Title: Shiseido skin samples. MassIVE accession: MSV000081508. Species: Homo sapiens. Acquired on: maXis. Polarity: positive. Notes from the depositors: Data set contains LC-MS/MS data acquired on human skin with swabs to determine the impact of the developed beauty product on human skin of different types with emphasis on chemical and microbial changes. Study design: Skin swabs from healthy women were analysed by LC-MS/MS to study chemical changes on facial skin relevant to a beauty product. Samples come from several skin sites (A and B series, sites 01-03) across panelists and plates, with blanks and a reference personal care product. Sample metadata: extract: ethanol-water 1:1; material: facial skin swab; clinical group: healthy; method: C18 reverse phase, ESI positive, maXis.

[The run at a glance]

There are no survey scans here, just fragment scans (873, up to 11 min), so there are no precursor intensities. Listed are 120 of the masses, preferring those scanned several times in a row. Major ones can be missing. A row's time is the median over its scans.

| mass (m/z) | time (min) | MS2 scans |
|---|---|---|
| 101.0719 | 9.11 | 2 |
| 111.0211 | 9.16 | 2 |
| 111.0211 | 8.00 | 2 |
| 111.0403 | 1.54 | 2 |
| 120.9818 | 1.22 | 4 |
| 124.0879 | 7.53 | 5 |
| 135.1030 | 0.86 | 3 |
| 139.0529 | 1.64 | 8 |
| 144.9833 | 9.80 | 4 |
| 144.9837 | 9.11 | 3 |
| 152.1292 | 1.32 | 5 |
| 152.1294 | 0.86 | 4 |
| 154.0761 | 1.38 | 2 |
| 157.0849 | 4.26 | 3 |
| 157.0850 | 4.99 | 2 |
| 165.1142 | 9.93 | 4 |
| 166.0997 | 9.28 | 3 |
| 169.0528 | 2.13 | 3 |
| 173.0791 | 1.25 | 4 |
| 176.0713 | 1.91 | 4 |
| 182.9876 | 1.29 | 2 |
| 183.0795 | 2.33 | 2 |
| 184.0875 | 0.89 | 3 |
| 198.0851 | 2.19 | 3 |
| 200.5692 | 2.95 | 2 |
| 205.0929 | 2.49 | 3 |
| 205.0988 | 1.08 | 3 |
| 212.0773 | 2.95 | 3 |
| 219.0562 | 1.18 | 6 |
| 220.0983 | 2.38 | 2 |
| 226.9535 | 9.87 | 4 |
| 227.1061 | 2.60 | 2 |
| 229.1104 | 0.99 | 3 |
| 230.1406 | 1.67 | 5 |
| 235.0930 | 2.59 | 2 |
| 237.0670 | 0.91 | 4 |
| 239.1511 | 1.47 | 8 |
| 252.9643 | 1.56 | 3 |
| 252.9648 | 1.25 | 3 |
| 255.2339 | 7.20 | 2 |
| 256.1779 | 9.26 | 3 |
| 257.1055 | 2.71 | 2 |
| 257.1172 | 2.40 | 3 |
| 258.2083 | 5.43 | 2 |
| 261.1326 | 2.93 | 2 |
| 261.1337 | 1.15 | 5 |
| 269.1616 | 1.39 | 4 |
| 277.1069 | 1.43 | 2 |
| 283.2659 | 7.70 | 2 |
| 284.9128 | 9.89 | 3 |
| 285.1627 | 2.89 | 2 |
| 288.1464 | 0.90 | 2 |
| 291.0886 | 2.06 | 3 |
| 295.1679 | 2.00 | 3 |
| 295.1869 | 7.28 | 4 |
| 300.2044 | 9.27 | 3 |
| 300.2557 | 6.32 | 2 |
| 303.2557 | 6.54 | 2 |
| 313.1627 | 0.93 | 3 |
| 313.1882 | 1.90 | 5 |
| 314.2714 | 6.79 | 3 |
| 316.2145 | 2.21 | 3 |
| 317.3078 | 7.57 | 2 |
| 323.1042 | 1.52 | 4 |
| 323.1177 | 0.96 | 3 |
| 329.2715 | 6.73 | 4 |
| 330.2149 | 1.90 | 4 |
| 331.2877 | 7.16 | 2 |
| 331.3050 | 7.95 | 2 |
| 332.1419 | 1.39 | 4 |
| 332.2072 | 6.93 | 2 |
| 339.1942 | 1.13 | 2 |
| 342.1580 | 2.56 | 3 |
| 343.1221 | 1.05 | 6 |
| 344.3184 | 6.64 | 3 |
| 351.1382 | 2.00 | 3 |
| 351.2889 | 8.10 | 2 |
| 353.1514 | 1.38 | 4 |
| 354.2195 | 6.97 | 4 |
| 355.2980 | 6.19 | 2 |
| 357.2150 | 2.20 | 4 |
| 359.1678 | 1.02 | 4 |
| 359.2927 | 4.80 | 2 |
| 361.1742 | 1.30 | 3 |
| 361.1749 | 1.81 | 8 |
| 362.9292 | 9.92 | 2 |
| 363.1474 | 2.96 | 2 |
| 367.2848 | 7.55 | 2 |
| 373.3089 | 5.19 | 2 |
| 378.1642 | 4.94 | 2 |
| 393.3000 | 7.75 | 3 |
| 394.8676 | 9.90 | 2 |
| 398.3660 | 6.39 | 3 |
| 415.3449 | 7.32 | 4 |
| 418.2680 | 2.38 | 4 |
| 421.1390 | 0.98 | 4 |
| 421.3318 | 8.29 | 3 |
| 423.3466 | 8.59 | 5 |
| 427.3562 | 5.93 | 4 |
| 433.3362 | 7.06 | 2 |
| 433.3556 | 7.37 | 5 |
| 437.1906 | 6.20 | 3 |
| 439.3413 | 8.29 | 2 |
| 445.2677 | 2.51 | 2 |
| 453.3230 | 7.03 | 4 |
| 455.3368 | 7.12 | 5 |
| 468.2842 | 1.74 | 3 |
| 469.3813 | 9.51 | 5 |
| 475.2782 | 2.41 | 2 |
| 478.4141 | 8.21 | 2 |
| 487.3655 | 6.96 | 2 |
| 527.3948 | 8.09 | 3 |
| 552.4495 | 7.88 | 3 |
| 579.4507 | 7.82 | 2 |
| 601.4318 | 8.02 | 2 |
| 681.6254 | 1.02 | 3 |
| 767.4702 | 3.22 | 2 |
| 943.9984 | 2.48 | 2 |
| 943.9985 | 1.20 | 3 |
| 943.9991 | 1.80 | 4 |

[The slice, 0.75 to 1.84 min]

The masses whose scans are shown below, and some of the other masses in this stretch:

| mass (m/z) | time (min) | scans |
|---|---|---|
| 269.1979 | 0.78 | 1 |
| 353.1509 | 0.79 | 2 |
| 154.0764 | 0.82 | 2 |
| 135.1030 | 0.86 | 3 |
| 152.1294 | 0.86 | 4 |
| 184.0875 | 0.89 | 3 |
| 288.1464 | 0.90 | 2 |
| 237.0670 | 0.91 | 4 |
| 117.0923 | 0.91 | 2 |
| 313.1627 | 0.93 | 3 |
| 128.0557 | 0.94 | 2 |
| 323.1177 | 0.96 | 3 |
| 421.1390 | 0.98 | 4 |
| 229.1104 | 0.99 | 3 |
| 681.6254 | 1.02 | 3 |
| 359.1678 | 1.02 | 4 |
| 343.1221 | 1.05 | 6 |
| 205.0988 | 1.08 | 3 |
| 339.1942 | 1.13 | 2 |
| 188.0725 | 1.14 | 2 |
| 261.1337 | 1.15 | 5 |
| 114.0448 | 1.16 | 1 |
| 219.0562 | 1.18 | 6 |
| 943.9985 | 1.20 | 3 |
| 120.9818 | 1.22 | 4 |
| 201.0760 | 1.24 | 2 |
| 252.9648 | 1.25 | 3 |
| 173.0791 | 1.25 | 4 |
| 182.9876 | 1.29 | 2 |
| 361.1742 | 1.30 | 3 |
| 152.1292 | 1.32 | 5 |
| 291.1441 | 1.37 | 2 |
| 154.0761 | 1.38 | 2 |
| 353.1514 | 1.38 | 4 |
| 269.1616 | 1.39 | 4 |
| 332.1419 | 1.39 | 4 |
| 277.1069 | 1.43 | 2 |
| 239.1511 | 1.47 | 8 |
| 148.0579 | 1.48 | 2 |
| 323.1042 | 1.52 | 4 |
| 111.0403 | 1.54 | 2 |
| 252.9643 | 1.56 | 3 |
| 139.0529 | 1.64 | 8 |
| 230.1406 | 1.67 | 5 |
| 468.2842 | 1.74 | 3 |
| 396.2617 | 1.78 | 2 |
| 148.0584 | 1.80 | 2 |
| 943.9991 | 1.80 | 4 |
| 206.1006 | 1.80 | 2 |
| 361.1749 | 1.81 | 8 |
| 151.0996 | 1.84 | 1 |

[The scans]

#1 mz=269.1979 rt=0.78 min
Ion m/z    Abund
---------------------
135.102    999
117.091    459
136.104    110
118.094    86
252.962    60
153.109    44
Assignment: Composition C12H29O6+; not identified further.
Assigned peaks:
  135.102 = C6H15O3+
  117.091 = C6H13O2+

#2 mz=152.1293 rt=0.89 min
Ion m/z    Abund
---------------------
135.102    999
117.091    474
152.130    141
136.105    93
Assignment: Ion C6H18NO3+, likely [M+NH4]+ of C6H14O3; structure open.
Assigned peaks:
  152.130 = precursor
  135.102 = C6H15O3+ (NH3 lost)
  117.091 = C6H13O2+ (H2O + NH3 lost)
Structure candidates for C6H14O3 [M+NH4]+, most likely first:
  1,1'-oxydi-2-propanol, CC(O)COCC(C)O, p=0.14
  2-(2-Ethoxyethoxy)ethanol, CCOCCOCCO, p=0.11
  other, p=0.75

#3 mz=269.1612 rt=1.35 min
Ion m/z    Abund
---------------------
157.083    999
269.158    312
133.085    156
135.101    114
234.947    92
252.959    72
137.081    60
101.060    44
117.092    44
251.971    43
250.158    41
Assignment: Ion formula probably C11H25O7+. This scan alone may not settle the call. Much of the strong signal is not assigned to this ion.

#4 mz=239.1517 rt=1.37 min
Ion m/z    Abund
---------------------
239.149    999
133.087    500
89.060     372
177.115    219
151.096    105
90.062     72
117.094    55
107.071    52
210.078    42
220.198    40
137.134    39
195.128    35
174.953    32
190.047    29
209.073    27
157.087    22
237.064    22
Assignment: Likely pentaethylene glycol, OCCOCCOCCOCCOCCO (C10H22O6, [M+H]+). Likely class: Organooxygen compounds. This scan alone may not settle the call.
Assigned peaks:
  239.149 = precursor
  157.087 = C8H13O3+
  151.096 = C6H15O4+ (C4H8O2 lost)
  133.087 = C6H13O3+
  107.071 = C4H11O3+
  89.060 = C4H9O2+
Structure candidates for C10H22O6 [M+H]+, most likely first:
  pentaethylene glycol, OCCOCCOCCOCCOCCO, p=0.86
  other, p=0.14

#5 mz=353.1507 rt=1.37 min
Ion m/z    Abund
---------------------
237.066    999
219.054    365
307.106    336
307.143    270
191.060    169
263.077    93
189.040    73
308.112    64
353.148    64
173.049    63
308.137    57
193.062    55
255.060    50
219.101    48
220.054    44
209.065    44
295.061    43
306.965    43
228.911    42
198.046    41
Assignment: Ion formula probably C20H21N2O4+.
Assigned peaks:
  353.148 = precursor
  307.143 = C19H19N2O2+ (CH2O2 lost)
  307.106 = C18H15N2O3+ (C2H6O lost)
  237.066 = C14H9N2O2+
  219.101 = C13H15O3+
  191.060 = C13H7N2+

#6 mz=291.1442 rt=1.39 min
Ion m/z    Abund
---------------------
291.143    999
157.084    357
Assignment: Ion C11H24NaO7+, likely [M+Na]+ of C11H24O7; structure open. This ion alone may not settle the call.
Assigned peaks:
  291.143 = precursor
  157.084 = C6H14NaO3+

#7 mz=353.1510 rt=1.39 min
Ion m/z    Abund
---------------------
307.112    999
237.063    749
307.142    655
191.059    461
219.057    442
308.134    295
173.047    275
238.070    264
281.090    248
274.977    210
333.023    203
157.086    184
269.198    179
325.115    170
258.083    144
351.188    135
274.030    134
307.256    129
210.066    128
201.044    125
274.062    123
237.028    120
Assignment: Ion formula probably C20H21N2O4+. This scan alone may not settle the call.
Assigned peaks:
  307.142 = C19H19N2O2+ (CH2O2 lost)
  307.112 = C18H15N2O3+ (C2H6O lost)
  281.090 = C16H13N2O3+ (C4H8O lost)
  191.059 = C13H7N2+
  157.086 = C8H13O3+

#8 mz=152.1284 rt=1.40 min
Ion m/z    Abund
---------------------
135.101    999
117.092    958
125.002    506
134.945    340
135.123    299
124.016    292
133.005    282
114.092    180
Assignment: Ion C6H18NO3+, likely [M+NH4]+ of C6H14O3; structure open. This scan alone may not settle the call.
Assigned peaks:
  135.101 = C6H15O3+ (NH3 lost)
  117.092 = C6H13O2+ (H2O + NH3 lost)
Structure candidates for C6H14O3 [M+NH4]+, most likely first:
  1,1'-oxydi-2-propanol, CC(O)COCC(C)O, p=0.12
  2-(2-Ethoxyethoxy)ethanol, CCOCCOCCO, p=0.09
  other, p=0.79

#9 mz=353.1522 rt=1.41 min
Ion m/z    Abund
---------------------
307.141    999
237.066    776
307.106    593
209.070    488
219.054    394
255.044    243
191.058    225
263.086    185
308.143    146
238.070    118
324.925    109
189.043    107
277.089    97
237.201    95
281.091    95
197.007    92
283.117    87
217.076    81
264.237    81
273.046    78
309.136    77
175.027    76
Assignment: Ion formula probably C20H21N2O4+. This scan alone may not settle the call.
Assigned peaks:
  307.106 = C18H15N2O3+ (C2H6O lost)
  281.091 = C16H13N2O3+ (C4H8O lost)
  277.089 = C18H13O3+ (C2H8N2O lost)
  237.066 = C14H9N2O2+
  217.076 = C15H9N2+
  209.070 = C13H9N2O+

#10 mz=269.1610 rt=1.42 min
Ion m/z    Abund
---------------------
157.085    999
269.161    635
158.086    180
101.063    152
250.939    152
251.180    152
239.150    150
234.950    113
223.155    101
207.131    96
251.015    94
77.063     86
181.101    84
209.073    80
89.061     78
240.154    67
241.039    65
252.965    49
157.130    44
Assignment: Appears at about the same time as scan 6, and the two masses fit one molecule, C11H24O7, as [M+Na]+ there and [M+H]+ here. So this ion is probably C11H25O7+.
Assigned peaks:
  269.161 = precursor
  239.150 = C10H23O6+ (CH2O lost)
  223.155 = C10H23O5+ (CH2O2 lost)
  157.085 = C8H13O3+
  89.061 = C4H9O2+
Structure candidates for C11H24O7 [M+H]+, most likely first:
  1,3-bis[2-(2-hydroxyethoxy)ethoxy]propan-2-ol, OCCOCCOCC(O)COCCOCCO, p=0.12
  OCCOCCOCCOCC(O)COCCO (in silico), p=0.07
  OCCOCCOCCOCCOCC(O)CO, p=0.06
  2-[2-[1,3-bis(2-hydroxyethoxy)propan-2-yloxy]ethoxy]ethanol, OCCOCCOC(COCCO)COCCO, p=0.03
  other, p=0.72

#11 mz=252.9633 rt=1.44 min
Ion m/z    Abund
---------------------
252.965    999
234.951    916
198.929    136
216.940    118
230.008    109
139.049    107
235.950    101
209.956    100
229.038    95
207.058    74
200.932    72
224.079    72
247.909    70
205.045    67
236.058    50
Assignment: Reads as inorganic or metal-containing ion.

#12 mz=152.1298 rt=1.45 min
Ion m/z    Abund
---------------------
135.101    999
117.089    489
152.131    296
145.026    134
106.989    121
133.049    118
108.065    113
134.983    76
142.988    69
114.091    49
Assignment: Ion C6H18NO3+, likely [M+NH4]+ of C6H14O3; structure open. This scan alone may not settle the call.
Assigned peaks:
  135.101 = C6H15O3+ (NH3 lost)
Structure candidates for C6H14O3 [M+NH4]+, most likely first:
  2-(2-Ethoxyethoxy)ethanol, CCOCCOCCO, p=0.25
  1,1'-oxydi-2-propanol, CC(O)COCC(C)O, p=0.05
  3-(3-hydroxypropoxy)propan-1-ol, OCCCOCCCO, p=0.04
  other, p=0.66

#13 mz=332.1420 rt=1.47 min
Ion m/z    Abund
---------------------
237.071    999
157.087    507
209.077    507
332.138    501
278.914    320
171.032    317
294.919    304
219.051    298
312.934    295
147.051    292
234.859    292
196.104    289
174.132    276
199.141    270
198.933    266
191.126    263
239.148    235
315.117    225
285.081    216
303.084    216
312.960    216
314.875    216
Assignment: Mass differences fit NH3 to 315.117. Candidate ion formulas, none certain: C11H23N3NaO7+ 0.13. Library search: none.

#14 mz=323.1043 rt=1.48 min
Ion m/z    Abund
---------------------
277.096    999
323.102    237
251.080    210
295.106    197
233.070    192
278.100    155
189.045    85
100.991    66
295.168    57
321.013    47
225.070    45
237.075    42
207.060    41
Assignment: Ion formula probably C18H15N2O4+. This scan alone may not settle the call.
Assigned peaks:
  323.102 = precursor
  295.106 = C17H15N2O3+ (CO lost)
  277.096 = C17H13N2O2+ (CH2O2 lost)
  251.080 = C15H11N2O2+ (C3H4O2 lost)
  233.070 = C15H9N2O+ (C3H6O3 lost)

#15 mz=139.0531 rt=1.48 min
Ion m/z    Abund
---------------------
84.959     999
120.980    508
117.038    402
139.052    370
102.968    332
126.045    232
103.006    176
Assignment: Reads as inorganic or metal-containing ion.

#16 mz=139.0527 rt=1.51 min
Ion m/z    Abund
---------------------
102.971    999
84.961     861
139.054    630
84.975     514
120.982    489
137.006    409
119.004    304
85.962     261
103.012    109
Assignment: Reads as inorganic or metal-containing ion. This scan alone may not settle the call.

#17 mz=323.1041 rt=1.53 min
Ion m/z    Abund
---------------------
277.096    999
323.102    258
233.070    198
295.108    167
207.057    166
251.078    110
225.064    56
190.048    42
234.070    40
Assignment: Ion formula probably C18H15N2O4+. This scan alone may not settle the call.
Assigned peaks:
  323.102 = precursor
  295.108 = C17H15N2O3+ (CO lost)
  277.096 = C17H13N2O2+ (CH2O2 lost)
  233.070 = C15H9N2O+ (C3H6O3 lost)
  225.064 = C13H9N2O2+ (C5H6O2 lost)
  207.057 = C13H7N2O+
  190.048 = C10H8NO3+

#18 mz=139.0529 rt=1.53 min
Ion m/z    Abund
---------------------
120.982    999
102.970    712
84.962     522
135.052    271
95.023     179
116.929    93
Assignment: Reads as inorganic or metal-containing ion.

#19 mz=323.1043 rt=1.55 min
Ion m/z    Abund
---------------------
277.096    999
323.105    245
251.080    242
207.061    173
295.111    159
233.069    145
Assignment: Ion C18H15N2O4+, likely [M+H]+ of C18H14N2O4; structure open. This scan alone may not settle the call.
Assigned peaks:
  323.105 = precursor
  295.111 = C17H15N2O3+ (CO lost)
  277.096 = C17H13N2O2+ (CH2O2 lost)
  251.080 = C15H11N2O2+ (C3H4O2 lost)
Structure candidates for C18H14N2O4 [M+H]+, most likely first:
  CC(C(=O)O)N1C(=O)c2ccccc2N2C(=O)c3ccccc3C21 (in silico), p=0.12
  other, p=0.88

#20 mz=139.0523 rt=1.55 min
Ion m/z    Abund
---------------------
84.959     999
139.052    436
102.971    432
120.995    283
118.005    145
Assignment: Reads as inorganic or metal-containing ion. This scan alone may not settle the call.

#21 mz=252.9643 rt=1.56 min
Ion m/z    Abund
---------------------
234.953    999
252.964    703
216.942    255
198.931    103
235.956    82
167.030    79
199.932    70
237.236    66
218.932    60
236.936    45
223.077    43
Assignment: Reads as inorganic or metal-containing ion.

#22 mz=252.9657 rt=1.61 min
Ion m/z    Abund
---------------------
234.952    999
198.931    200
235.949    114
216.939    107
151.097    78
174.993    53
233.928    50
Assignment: Reads as inorganic or metal-containing ion.

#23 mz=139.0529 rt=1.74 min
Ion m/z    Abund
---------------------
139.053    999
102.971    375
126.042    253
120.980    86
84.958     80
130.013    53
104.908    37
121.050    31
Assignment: Reads as inorganic or metal-containing ion.

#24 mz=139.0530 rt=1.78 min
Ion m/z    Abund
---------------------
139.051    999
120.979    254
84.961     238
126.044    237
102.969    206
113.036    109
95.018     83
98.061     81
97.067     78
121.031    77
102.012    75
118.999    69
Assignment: Reads as inorganic or metal-containing ion.

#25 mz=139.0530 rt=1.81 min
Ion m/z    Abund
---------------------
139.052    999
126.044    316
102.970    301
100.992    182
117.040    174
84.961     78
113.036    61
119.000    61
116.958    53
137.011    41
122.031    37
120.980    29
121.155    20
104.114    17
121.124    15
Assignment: Reads as inorganic or metal-containing ion. This scan alone may not settle the call.

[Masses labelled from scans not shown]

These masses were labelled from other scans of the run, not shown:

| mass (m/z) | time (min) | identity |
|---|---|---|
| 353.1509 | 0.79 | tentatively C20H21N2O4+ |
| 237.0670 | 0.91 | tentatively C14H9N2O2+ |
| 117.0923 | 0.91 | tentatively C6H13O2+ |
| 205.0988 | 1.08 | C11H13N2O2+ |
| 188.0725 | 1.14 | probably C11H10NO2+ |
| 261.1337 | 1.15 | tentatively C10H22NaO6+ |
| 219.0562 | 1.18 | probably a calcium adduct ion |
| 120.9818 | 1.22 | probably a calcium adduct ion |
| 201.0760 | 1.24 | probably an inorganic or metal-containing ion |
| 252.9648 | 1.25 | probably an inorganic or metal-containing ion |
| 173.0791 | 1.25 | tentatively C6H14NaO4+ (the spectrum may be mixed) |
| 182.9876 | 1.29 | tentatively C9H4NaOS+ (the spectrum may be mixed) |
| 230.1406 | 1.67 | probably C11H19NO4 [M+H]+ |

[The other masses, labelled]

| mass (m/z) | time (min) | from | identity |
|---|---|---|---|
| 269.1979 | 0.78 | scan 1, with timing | probably [2M+H]+ of the molecule that gives 152.1294 (C6H14O3) |
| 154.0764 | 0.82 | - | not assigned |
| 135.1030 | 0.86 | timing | probably [M+H]+ of the molecule that gives 152.1294 (C6H14O3) |
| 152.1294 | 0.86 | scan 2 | probably C6H14O3 [M+NH4]+ |
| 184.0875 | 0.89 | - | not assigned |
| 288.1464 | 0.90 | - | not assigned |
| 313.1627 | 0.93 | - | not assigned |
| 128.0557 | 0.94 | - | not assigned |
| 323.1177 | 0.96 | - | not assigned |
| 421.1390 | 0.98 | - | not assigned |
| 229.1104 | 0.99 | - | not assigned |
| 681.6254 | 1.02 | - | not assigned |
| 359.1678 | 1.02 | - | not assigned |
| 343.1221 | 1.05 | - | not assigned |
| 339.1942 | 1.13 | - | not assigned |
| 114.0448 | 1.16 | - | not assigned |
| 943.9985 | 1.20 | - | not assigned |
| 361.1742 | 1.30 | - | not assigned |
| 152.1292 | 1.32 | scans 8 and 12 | probably C6H14O3 [M+NH4]+ |
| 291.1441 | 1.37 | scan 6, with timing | probably [M+Na]+ of the molecule that gives 269.1616 (C11H24O7) |
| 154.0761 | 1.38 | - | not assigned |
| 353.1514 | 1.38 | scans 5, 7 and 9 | tentatively C20H21N2O4+ |
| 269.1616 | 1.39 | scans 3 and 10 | probably C11H24O7 [M+H]+ |
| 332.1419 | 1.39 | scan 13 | not assigned |
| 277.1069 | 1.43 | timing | probably [M+K]+ of the molecule that gives 239.1511 (likely pentaethylene glycol), usually a lab contaminant |
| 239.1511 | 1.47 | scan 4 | likely pentaethylene glycol, C10H22O6 [M+H]+, usually a lab contaminant |
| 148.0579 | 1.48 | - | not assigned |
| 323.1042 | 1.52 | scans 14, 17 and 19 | probably C18H14N2O4 [M+H]+ |
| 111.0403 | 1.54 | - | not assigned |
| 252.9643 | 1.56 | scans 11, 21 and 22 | probably an inorganic or metal-containing ion |
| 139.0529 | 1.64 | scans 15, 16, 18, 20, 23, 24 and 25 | probably an inorganic or metal-containing ion |
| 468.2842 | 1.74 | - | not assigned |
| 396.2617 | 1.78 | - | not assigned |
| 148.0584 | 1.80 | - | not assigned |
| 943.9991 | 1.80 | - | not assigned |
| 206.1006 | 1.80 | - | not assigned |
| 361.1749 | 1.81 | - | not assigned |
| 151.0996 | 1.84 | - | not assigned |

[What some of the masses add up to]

- At 0.86 min, 3 masses probably come from one molecule, C6H14O3: 152.1294 [M+NH4]+, 135.1030 [M+H]+ and 269.1979 [2M+H]+.
- At 1.39 min, 2 masses probably come from one molecule, C11H24O7: 269.1616 [M+H]+ and 291.1441 [M+Na]+.
- At 1.47 min, 2 masses probably come from one molecule, likely pentaethylene glycol (C10H22O6), usually a lab contaminant: 239.1511 [M+H]+ and 277.1069 [M+K]+.